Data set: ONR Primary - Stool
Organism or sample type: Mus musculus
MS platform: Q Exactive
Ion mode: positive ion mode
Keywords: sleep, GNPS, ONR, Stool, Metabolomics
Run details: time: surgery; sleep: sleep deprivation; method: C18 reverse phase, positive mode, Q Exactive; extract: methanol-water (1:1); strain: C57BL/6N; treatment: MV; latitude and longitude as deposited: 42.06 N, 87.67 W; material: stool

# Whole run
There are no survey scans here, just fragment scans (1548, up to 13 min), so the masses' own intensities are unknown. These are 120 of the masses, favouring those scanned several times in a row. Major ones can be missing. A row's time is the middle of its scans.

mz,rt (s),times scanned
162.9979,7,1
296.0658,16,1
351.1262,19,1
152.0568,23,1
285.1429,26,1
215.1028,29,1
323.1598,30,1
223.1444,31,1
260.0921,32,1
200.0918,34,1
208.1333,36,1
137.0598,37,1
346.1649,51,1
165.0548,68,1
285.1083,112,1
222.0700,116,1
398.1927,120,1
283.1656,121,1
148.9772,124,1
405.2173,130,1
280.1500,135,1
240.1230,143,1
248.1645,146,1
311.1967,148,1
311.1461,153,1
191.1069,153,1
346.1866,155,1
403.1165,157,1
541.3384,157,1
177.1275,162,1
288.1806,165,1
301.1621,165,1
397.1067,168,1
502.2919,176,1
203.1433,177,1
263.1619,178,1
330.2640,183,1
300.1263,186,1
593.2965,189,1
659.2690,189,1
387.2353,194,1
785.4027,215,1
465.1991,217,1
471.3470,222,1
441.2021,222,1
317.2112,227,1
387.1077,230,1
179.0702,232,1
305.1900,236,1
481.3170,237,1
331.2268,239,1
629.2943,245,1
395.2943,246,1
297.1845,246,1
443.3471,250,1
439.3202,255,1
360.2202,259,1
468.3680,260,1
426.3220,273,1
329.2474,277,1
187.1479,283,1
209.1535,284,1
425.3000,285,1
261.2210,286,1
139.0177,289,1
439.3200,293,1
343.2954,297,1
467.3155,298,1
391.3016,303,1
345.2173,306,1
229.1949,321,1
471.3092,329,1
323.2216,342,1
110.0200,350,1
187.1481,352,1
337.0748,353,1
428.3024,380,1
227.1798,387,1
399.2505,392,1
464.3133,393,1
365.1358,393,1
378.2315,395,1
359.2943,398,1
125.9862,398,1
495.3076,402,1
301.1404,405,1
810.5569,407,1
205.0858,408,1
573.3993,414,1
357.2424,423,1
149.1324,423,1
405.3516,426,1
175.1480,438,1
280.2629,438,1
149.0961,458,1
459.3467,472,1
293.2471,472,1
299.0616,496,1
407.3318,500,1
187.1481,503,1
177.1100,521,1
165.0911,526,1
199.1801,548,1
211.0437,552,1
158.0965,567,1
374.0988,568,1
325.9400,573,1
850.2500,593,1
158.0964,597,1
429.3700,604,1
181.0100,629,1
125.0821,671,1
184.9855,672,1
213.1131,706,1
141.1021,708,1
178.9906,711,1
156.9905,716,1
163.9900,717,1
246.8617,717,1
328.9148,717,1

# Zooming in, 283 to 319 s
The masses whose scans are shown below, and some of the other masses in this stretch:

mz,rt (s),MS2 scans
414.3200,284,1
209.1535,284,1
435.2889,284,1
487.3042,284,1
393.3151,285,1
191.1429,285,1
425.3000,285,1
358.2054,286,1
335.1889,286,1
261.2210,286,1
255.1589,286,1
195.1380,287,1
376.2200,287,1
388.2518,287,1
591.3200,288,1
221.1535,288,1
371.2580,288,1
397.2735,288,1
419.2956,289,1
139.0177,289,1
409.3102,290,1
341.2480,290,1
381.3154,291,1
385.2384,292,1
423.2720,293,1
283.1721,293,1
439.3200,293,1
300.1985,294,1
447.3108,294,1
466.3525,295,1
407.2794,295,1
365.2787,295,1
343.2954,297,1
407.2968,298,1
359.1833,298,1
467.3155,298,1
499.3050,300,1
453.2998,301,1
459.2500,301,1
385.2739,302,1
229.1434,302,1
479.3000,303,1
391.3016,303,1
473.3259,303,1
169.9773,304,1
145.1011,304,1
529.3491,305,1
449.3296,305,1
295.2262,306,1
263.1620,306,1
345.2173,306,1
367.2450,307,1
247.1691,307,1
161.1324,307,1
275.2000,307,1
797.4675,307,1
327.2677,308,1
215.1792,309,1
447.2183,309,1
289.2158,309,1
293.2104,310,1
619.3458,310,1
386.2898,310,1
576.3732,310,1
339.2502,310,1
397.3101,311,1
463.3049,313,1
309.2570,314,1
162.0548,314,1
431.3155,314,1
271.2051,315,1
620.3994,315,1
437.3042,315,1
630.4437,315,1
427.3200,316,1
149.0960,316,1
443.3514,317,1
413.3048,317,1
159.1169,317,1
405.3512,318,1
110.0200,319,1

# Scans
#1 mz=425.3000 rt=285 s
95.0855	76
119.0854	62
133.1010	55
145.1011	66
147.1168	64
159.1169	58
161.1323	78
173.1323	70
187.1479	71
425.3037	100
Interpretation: C26H42NaO3+ fits the precursor's mass; [M+Na]+ of C26H42O3. Structure not assigned.
Annotated peaks:
- 95.0855 C7H11+
- 119.0854 C9H11+
- 133.1010 C10H13+
- 145.1011 C11H13+
- 147.1168 C11H15+
- 159.1169 C12H15+
- 161.1323 C12H17+
- 173.1323 C13H17+
- 187.1479 C14H19+
- 425.3037 C26H42NaO3+ (precursor)

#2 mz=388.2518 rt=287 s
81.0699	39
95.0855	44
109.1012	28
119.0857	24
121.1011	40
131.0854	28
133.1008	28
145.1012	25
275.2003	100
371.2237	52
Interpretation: Ion formula probably C20H38NO4S+.
Annotated peaks:
- 81.0699 C6H9+
- 95.0855 C7H11+
- 109.1012 C8H13+
- 119.0857 C9H11+
- 121.1011 C9H13+
- 131.0854 C10H11+
- 133.1008 C10H13+
- 145.1012 C11H13+
- 275.2003 C18H27O2+
- 371.2237 C20H35O4S+ loss of NH3

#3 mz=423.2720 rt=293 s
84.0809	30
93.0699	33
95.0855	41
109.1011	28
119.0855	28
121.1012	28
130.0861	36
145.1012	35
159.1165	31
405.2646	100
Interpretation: Low-mass fragments fit 159.1165 C12H15+, 145.1012 C11H13+, 130.0861 C6H12NO2+, 121.1012 C9H13+, 119.0855 C9H11+, 109.1011 C8H13+, 95.0855 C7H11+, 93.0699 C7H9+, 84.0809 C5H10N+.

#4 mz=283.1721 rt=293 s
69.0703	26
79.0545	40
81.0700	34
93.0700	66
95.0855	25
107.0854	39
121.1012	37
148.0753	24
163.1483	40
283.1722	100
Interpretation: Ion formula probably C16H27O2S+. This ion alone may not settle the call.
Annotated peaks:
- 69.0703 C5H9+
- 79.0545 C6H7+
- 81.0700 C6H9+
- 93.0700 C7H9+ loss of C9H18O2S
- 95.0855 C7H11+ loss of C9H16O2S
- 107.0854 C8H11+ loss of C8H16O2S
- 121.1012 C9H13+ loss of C7H14O2S
- 163.1483 C12H19+ loss of C4H8O2S
- 283.1722 C16H27O2S+ (precursor)

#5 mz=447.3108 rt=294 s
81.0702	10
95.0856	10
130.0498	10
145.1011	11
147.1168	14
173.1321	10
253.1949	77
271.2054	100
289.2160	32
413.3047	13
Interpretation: Ion C27H43O5+, likely [M+H]+ of C27H42O5; structure open. Likely class: Steroids and steroid derivatives.
Annotated peaks:
- 81.0702 C6H9+
- 95.0856 C7H11+
- 145.1011 C11H13+
- 147.1168 C11H15+
- 173.1321 C13H17+
- 253.1949 C19H25+ loss of C8H18O5
- 271.2054 C19H27O+ loss of C8H16O4
- 289.2160 C19H29O2+ loss of C8H14O3

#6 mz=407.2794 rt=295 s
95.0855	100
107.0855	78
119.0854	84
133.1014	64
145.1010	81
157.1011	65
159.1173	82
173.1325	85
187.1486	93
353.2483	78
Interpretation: Neutral losses: 3 H2O to 353.2483. Low-mass fragments fit 173.1325 C13H17+, 159.1173 C12H15+, 157.1011 C12H13+, 145.1010 C11H13+, 133.1014 C10H13+, 119.0854 C9H11+, 107.0855 C8H11+, 95.0855 C7H11+.

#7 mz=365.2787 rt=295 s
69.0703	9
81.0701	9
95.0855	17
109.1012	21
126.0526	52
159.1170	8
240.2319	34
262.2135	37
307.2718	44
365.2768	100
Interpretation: Likely Lauramidopropyl betaine, CCCCCCCCCCCC(=O)NCCC[N+](C)(C)CC(=O)[O-] or a close isomer (C19H38N2O3, [M+Na]+).
Annotated peaks:
- 69.0703 C5H9+
- 81.0701 C6H9+
- 95.0855 C7H11+
- 109.1012 C8H13+
- 126.0526 C4H9NNaO2+
- 159.1170 C12H15+
- 240.2319 C15H30NO+ loss of C4H8NNaO2
- 262.2135 C15H29NNaO+ loss of C4H9NO2
- 307.2718 C17H36N2NaO+ loss of C2H2O2
- 365.2768 C19H38N2NaO3+ (precursor)

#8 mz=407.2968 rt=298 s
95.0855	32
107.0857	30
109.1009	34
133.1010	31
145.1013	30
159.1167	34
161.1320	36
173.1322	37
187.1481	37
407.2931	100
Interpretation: Low-mass fragments fit 173.1322 C13H17+, 161.1320 C12H17+, 159.1167 C12H15+, 145.1013 C11H13+, 133.1010 C10H13+, 109.1009 C8H13+, 107.0857 C8H11+, 95.0855 C7H11+.

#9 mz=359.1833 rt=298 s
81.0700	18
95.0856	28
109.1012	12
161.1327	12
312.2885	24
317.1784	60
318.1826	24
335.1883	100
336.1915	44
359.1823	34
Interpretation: Ion formula probably C19H28NaO5+. A better scan would help confirm this.

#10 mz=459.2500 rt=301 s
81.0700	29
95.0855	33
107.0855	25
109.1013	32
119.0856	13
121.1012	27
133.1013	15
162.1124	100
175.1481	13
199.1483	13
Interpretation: Low-mass fragments fit 162.1124 C7H16NO3+, 133.1013 C10H13+, 121.1012 C9H13+, 119.0856 C9H11+, 109.1013 C8H13+, 107.0855 C8H11+, 95.0855 C7H11+, 81.0700 C6H9+. Ranked ion formulas (unconfirmed): C25H35N2O6+, score 0.16.

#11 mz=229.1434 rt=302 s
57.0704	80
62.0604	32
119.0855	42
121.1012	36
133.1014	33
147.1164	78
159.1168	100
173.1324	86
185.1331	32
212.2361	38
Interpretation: Ion C12H21O4+, likely [M+H]+ of C12H20O4; structure open.
Annotated peaks:
- 57.0704 C4H9+ loss of C8H12O4
- 119.0855 C9H11+
- 121.1012 C9H13+ loss of C3H8O4
- 133.1014 C10H13+
- 147.1164 C11H15+

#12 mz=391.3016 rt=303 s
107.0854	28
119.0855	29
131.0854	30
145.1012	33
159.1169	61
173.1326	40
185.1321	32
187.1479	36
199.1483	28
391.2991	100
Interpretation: Ion formula probably C28H39O+.
Annotated peaks:
- 107.0854 C8H11+
- 119.0855 C9H11+
- 131.0854 C10H11+
- 145.1012 C11H13+
- 159.1169 C12H15+
- 173.1326 C13H17+
- 185.1321 C14H17+
- 187.1479 C14H19+
- 199.1483 C15H19+ loss of C13H20O
- 391.2991 C28H39O+ (precursor)

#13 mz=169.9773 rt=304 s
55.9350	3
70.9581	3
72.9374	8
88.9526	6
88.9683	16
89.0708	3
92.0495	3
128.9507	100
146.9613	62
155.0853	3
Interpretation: Likely inorganic or metal-containing ion.

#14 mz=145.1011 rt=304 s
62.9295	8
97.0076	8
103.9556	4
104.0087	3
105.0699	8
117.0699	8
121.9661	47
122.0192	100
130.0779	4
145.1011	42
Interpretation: Ion formula C11H13+; adduct and structure open. A better scan would help confirm this. Much of the strong signal is not assigned to this ion.

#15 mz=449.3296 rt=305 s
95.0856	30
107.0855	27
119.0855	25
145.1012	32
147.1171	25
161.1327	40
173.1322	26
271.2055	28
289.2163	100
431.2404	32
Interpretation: Low-mass fragments fit 173.1322 C13H17+, 161.1327 C12H17+, 147.1171 C11H15+, 145.1012 C11H13+, 119.0855 C9H11+, 107.0855 C8H11+, 95.0856 C7H11+.

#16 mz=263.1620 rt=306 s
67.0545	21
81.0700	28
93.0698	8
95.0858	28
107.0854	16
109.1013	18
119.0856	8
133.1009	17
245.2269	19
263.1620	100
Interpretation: Ion formula probably C14H24NaO3+.
Annotated peaks:
- 67.0545 C5H7+ loss of C9H17NaO3
- 81.0700 C6H9+ loss of C8H15NaO3
- 93.0698 C7H9+ loss of C7H15NaO3
- 95.0858 C7H11+ loss of C7H13NaO3
- 107.0854 C8H11+ loss of C6H13NaO3
- 109.1013 C8H13+ loss of C6H11NaO3
- 119.0856 C9H11+
- 133.1009 C10H13+
- 263.1620 C14H24NaO3+ (precursor)

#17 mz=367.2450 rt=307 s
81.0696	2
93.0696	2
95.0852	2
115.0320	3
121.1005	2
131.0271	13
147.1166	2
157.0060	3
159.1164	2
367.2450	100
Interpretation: Ion formula probably C19H36NaO5+. A better scan would help confirm this.

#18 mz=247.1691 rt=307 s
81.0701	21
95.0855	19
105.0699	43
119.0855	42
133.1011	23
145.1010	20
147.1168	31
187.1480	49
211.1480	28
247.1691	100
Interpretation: Ion formula C16H23O2+; adduct and structure open.
Annotated peaks:
- 81.0701 C6H9+ loss of C10H14O2
- 95.0855 C7H11+ loss of C9H12O2
- 105.0699 C8H9+ loss of C8H14O2
- 119.0855 C9H11+ loss of C7H12O2
- 133.1011 C10H13+ loss of C6H10O2
- 145.1010 C11H13+ loss of C5H10O2
- 147.1168 C11H15+ loss of C5H8O2
- 187.1480 C14H19+ loss of C2H4O2
- 211.1480 C16H19+ loss of 2 H2O
- 247.1691 C16H23O2+ (precursor)

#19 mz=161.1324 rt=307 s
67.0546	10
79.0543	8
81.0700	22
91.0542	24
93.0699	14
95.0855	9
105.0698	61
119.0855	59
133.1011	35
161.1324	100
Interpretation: Ion formula C12H17+; adduct and structure open.
Annotated peaks:
- 67.0546 C5H7+ loss of C7H10
- 79.0543 C6H7+ loss of C6H10
- 81.0700 C6H9+ loss of C6H8
- 91.0542 C7H7+ loss of C5H10
- 93.0699 C7H9+ loss of C5H8
- 95.0855 C7H11+ loss of C5H6
- 105.0698 C8H9+ loss of C4H8
- 119.0855 C9H11+ loss of C3H6
- 133.1011 C10H13+ loss of C2H4
- 161.1324 C12H17+ (precursor)

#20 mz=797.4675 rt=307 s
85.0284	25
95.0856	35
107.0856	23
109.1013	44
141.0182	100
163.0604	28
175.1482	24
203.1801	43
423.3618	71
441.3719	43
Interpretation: [M+H]+ of C42H68O14; a weak lead is Soyasaponin III, CC1(C)CC(O)C2(C)CCC3(C)C(=CCC4C5(C)CCC(OC6OC(C(=O)O)C(O)C(O)C6OC6OC(CO)C(O)C(O)C6O)C(C)(CO)C5CCC43C)C2C1 or something close to it.
Annotated peaks:
- 85.0284 C4H5O2+
- 95.0856 C7H11+
- 107.0856 C8H11+
- 109.1013 C8H13+
- 141.0182 C6H5O4+
- 163.0604 C6H11O5+
- 175.1482 C13H19+
- 203.1801 C15H23+
- 423.3618 C30H47O+
- 441.3719 C30H49O2+
Possible structures for C42H68O14 [M+H]+ (probability):
- Soyasaponin III, CC1(C)CC(O)C2(C)CCC3(C)C(=CCC4C5(C)CCC(OC6OC(C(=O)O)C(O)C(O)C6OC6OC(CO)C(O)C(O)C6O)C(C)(CO)C5CCC43C)C2C1 (29%)
- not listed (71%)

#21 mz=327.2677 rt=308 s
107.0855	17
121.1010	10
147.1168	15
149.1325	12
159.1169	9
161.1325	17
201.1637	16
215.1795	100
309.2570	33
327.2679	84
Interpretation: Ion formula C23H35O+; adduct and structure open. Likely class: Steroids and steroid derivatives.
Annotated peaks:
- 107.0855 C8H11+
- 121.1010 C9H13+
- 147.1168 C11H15+ loss of C12H20O
- 149.1325 C11H17+ loss of C12H18O
- 159.1169 C12H15+ loss of C11H20O
- 161.1325 C12H17+ loss of C11H18O
- 201.1637 C15H21+ loss of C8H14O
- 215.1795 C16H23+ loss of C7H12O
- 309.2570 C23H33+ loss of H2O
- 327.2679 C23H35O+ (precursor)
Possible structures for C23H34O [M+H]+ (probability):
- C=C1C=CCC23CCC4C(CCC5CC(O)CCC54C)C2CCC13 (7%)
- C#CC(C)C1CCC2C3CC=C4CC(O)CCC4(C)C3CCC12C (6%)
- CC1CC(O)CC2CCC3=C4CCC5CCCCC5C4=CCC3C12 (3%)
- not listed (84%)

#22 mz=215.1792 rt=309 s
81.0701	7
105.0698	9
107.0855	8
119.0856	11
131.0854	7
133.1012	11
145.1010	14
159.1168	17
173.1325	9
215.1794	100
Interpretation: Ion formula C16H23+; adduct and structure open.
Annotated peaks:
- 81.0701 C6H9+ loss of C10H14
- 105.0698 C8H9+ loss of C8H14
- 107.0855 C8H11+ loss of C8H12
- 119.0856 C9H11+ loss of C7H12
- 131.0854 C10H11+ loss of C6H12
- 133.1012 C10H13+ loss of C6H10
- 145.1010 C11H13+ loss of C5H10
- 159.1168 C12H15+ loss of C4H8
- 173.1325 C13H17+ loss of C3H6
- 215.1794 C16H23+ (precursor)

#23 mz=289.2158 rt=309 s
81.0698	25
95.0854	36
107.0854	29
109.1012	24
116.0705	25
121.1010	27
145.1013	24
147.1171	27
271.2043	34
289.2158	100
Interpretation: Ion formula C19H29O2+; adduct and structure open.
Annotated peaks:
- 81.0698 C6H9+
- 95.0854 C7H11+ loss of C12H18O2
- 107.0854 C8H11+ loss of C11H18O2
- 109.1012 C8H13+ loss of C11H16O2
- 121.1010 C9H13+ loss of C10H16O2
- 145.1013 C11H13+ loss of C8H16O2
- 147.1171 C11H15+ loss of C8H14O2
- 289.2158 C19H29O2+ (precursor)

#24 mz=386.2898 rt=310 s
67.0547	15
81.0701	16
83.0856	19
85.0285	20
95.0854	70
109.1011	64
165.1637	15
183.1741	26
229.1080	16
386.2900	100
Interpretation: Ion formula C21H40NO5+; adduct and structure open.
Annotated peaks:
- 67.0547 C5H7+
- 81.0701 C6H9+
- 83.0856 C6H11+
- 85.0285 C4H5O2+
- 95.0854 C7H11+
- 109.1011 C8H13+
- 165.1637 C12H21+
- 183.1741 C12H23O+
- 229.1080 C11H17O5+ loss of C10H23N
- 386.2900 C21H40NO5+ (precursor)

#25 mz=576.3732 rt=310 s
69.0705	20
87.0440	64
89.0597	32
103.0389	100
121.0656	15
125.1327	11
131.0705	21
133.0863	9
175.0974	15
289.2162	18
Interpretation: Ion C29H54NO10+, likely [M+NH4]+ of C29H50O10; structure open.
Annotated peaks:
- 69.0705 C5H9+
- 87.0440 C4H7O2+
- 89.0597 C4H9O2+
- 103.0389 C4H7O3+
- 121.0656 C8H9O+
- 125.1327 C9H17+
- 131.0705 C6H11O3+
- 133.0863 C6H13O3+
- 175.0974 C8H15O4+
- 289.2162 C19H29O2+

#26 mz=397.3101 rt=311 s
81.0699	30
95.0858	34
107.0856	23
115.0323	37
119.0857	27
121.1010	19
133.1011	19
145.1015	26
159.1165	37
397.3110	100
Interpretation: Ion formula C27H41O2+; adduct and structure open. Likely class: Steroids and steroid derivatives.
Annotated peaks:
- 81.0699 C6H9+
- 95.0858 C7H11+
- 107.0856 C8H11+
- 119.0857 C9H11+
- 121.1010 C9H13+
- 133.1011 C10H13+
- 145.1015 C11H13+
- 159.1165 C12H15+
- 397.3110 C27H41O2+ (precursor)
Possible structures (probability):
- 3beta,7alpha-Dihydroxy-5-cholestenoate, CC(CCCC(C)C1CCC2C3C(O)C=C4CC(O)CCC4(C)C3CCC12C)C(=O)O as [M+H-2H2O]+ (22%)
- CC(CCCC(C)C1CCC2C3C=CC4=CC(O)CCC4(C)C3CCC12C)C(=O)O as [M+H-H2O]+ (4%)
- 3beta,4beta-dihydroxycholest-5-en-26-oate, CC(CCCC(C)C1CCC2C3CC=C4C(O)C(O)CCC4(C)C3CCC12C)C(=O)O as [M+H-2H2O]+ (4%)
- not listed (70%)

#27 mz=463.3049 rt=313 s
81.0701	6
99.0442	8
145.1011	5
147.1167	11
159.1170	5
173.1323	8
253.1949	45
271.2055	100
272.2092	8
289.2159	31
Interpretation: Ion C27H43O6+, likely [M+H]+ of C27H42O6; structure open.
Annotated peaks:
- 81.0701 C6H9+
- 99.0442 C5H7O2+
- 145.1011 C11H13+
- 147.1167 C11H15+
- 159.1170 C12H15+
- 173.1323 C13H17+
- 253.1949 C19H25+
- 271.2055 C19H27O+ loss of C8H16O5
- 289.2159 C19H29O2+ loss of C8H14O4

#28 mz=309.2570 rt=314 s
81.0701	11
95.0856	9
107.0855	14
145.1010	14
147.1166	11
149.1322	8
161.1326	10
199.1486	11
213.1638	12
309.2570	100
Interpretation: Ion formula C23H33+; adduct and structure open. This ion alone may not settle the call.
Annotated peaks:
- 81.0701 C6H9+
- 95.0856 C7H11+
- 107.0855 C8H11+
- 145.1010 C11H13+ loss of C12H20
- 147.1166 C11H15+ loss of C12H18
- 149.1322 C11H17+ loss of C12H16
- 161.1326 C12H17+ loss of C11H16
- 199.1486 C15H19+ loss of C8H14
- 213.1638 C16H21+ loss of C7H12
- 309.2570 C23H33+ (precursor)

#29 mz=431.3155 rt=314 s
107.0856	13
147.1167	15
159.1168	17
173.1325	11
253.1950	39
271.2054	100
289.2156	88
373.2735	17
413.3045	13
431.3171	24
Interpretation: Ion C27H43O4+, likely [M+H]+ of C27H42O4; structure open.
Annotated peaks:
- 107.0856 C8H11+
- 147.1167 C11H15+
- 159.1168 C12H15+
- 173.1325 C13H17+
- 253.1950 C19H25+ loss of C8H18O4
- 271.2054 C19H27O+ loss of C8H16O3
- 289.2156 C19H29O2+ loss of C8H14O2
- 373.2735 C24H37O3+ loss of C3H6O
- 413.3045 C27H41O3+ loss of H2O
- 431.3171 C27H43O4+ (precursor)
Possible structures for C27H42O4 [M+H]+ (probability):
- 1beta-Hydroxycrabbogenin, C=C1CCC2(OC1)OC1CC3C4CCC5CC(O)CC(O)C5(C)C4CCC3(C)C1C2C (13%)
- not listed (87%)

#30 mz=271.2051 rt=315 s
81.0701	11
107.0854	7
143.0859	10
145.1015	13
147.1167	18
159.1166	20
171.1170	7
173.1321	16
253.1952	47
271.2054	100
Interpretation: Ion formula C19H27O+; adduct and structure open. Likely class: Steroids and steroid derivatives.
Annotated peaks:
- 81.0701 C6H9+ loss of C13H18O
- 107.0854 C8H11+ loss of C11H16O
- 143.0859 C11H11+ loss of C8H16O
- 145.1015 C11H13+ loss of C8H14O
- 147.1167 C11H15+ loss of C8H12O
- 159.1166 C12H15+ loss of C7H12O
- 171.1170 C13H15+ loss of C6H12O
- 173.1321 C13H17+ loss of C6H10O
- 253.1952 C19H25+ loss of H2O
- 271.2054 C19H27O+ (precursor)

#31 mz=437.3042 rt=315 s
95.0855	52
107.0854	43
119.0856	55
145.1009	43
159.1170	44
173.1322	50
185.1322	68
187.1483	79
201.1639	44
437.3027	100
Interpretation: Ion formula C29H41O3+; adduct and structure open.
Annotated peaks:
- 95.0855 C7H11+
- 107.0854 C8H11+
- 119.0856 C9H11+
- 145.1009 C11H13+
- 159.1170 C12H15+
- 173.1322 C13H17+
- 185.1322 C14H17+
- 187.1483 C14H19+
- 201.1639 C15H21+
- 437.3027 C29H41O3+ (precursor)

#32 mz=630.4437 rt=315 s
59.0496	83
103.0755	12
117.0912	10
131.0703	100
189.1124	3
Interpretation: Ion C30H64NO12+, likely [M+NH4]+ of C30H60O12; structure open.
Annotated peaks:
- 59.0496 C3H7O+
- 103.0755 C5H11O2+
- 117.0912 C6H13O2+
- 131.0703 C6H11O3+
Possible structures for C30H60O12 [M+NH4]+ (probability):
- CC(O)COC(C)COC(C)COC(C)COC(C)COC(C)COC(C)COC(C)COC(C)COC(C)C(=O)O (in silico) (11%)
- CC(O)COC(C)COC(C)COC(C)COC(C)COC(C)COC(C)COC(C)COC(C)COCCC(=O)O (4%)
- not listed (85%)

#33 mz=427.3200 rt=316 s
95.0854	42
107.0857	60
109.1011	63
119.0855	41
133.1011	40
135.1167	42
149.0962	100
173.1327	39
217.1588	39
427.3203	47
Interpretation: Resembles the [M+H]+ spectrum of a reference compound (COC(=O)C1(C)CCC2(C)CCC3(C)C(=C2C1)CC(=O)C1C2(C)CCC(O)C(C)(C)C2CCC13C, m/z 485.3625); the precursor differs by -C3H6O. 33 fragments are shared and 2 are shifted. Likely C28H42O3, observed as [M+H]+. The link is tentative.
Annotated peaks:
- 95.0854 C7H11+
- 107.0857 C8H11+
- 109.1011 C8H13+
- 119.0855 C9H11+
- 133.1011 C10H13+
- 135.1167 C10H15+
- 149.0962 C10H13O+
- 173.1327 C13H17+
- 217.1588 C15H21O+
- 427.3203 C28H43O3+ (precursor)

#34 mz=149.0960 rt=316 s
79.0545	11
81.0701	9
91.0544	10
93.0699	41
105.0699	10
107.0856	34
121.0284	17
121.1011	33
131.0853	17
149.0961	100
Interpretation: Ion formula C10H13O+; adduct and structure open.
Annotated peaks:
- 79.0545 C6H7+ loss of C4H6O
- 81.0701 C6H9+ loss of C4H4O
- 91.0544 C7H7+ loss of C3H6O
- 93.0699 C7H9+ loss of C3H4O
- 105.0699 C8H9+ loss of C2H4O
- 107.0856 C8H11+ loss of C2H2O
- 121.1011 C9H13+ loss of CO
- 131.0853 C10H11+ loss of H2O
- 149.0961 C10H13O+ (precursor)

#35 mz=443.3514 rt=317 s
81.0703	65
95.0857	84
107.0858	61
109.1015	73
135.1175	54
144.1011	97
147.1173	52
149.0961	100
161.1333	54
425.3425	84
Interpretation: Ion formula C29H47O3+; adduct and structure open.
Annotated peaks:
- 81.0703 C6H9+
- 95.0857 C7H11+
- 107.0858 C8H11+
- 109.1015 C8H13+
- 135.1175 C10H15+
- 147.1173 C11H15+
- 149.0961 C10H13O+
- 161.1333 C12H17+
- 425.3425 C29H45O2+ loss of H2O

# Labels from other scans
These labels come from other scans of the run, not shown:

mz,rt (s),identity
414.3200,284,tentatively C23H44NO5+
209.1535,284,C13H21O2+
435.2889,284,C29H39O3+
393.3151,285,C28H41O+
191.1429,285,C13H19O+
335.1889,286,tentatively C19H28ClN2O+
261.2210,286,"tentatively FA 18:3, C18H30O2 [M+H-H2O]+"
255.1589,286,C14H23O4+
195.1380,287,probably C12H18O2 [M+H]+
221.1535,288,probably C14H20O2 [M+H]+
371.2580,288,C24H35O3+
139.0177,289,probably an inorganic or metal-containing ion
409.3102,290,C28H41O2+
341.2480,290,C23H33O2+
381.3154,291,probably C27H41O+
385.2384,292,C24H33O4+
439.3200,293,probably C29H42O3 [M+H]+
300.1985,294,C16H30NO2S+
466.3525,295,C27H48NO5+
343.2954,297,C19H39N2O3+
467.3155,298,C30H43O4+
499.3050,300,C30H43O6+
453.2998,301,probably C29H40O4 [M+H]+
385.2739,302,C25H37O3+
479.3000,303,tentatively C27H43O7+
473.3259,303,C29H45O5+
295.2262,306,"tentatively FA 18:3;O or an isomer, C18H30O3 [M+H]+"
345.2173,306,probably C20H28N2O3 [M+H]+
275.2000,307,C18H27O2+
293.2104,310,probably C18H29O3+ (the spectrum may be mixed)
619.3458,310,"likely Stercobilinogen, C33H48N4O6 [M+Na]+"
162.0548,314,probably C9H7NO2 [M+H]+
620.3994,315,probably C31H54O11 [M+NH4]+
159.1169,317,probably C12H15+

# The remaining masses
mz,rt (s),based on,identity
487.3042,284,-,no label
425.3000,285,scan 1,probably C26H42O3 [M+Na]+
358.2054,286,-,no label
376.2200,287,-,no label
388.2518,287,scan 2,tentatively C20H38NO4S+
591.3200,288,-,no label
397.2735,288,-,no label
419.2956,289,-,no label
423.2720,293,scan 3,no label
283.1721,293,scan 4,tentatively C16H27O2S+
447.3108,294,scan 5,probably C27H42O5 [M+H]+
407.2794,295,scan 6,no label
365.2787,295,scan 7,"likely Lauramidopropyl betaine or an isomer, C19H38N2O3 [M+Na]+, usually a lab contaminant"
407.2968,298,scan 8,no label
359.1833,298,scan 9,tentatively C19H28NaO5+
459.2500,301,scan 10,no label
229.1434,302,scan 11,probably C12H20O4 [M+H]+
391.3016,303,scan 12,tentatively C28H39O+
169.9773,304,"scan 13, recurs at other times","probably an inorganic or metal-containing ion (perhaps background, or a peak's tail)"
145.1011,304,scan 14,probably C11H13+ (the spectrum may be mixed)
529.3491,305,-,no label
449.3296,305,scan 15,no label
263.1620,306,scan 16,tentatively C14H24NaO3+
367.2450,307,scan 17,tentatively C19H36NaO5+
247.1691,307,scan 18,C16H23O2+
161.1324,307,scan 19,C12H17+
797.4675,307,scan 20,"tentatively Soyasaponin III or an isomer, C42H68O14 [M+H]+"
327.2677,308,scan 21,C23H35O+
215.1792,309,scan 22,C16H23+
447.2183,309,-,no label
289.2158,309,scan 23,C19H29O2+
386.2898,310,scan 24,C21H40NO5+
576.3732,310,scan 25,probably C29H50O10 [M+NH4]+
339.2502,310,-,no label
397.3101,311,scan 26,C27H41O2+
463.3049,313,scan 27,probably C27H42O6 [M+H]+
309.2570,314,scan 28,probably C23H33+
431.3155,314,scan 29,probably C27H42O4 [M+H]+
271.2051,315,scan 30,C19H27O+
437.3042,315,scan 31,C29H41O3+
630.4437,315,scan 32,probably C30H60O12 [M+NH4]+
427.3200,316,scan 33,probably C28H42O3 [M+H]+
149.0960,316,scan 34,C10H13O+
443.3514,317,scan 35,C29H47O3+
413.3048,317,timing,probably [M+H-H2O]+ of the molecule that gives 431.3155 (C27H42O4)
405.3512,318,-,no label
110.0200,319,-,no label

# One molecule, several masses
- At 314 s, 2 masses probably come from one molecule, C27H42O4: 431.3155 [M+H]+ and 413.3048 [M+H-H2O]+.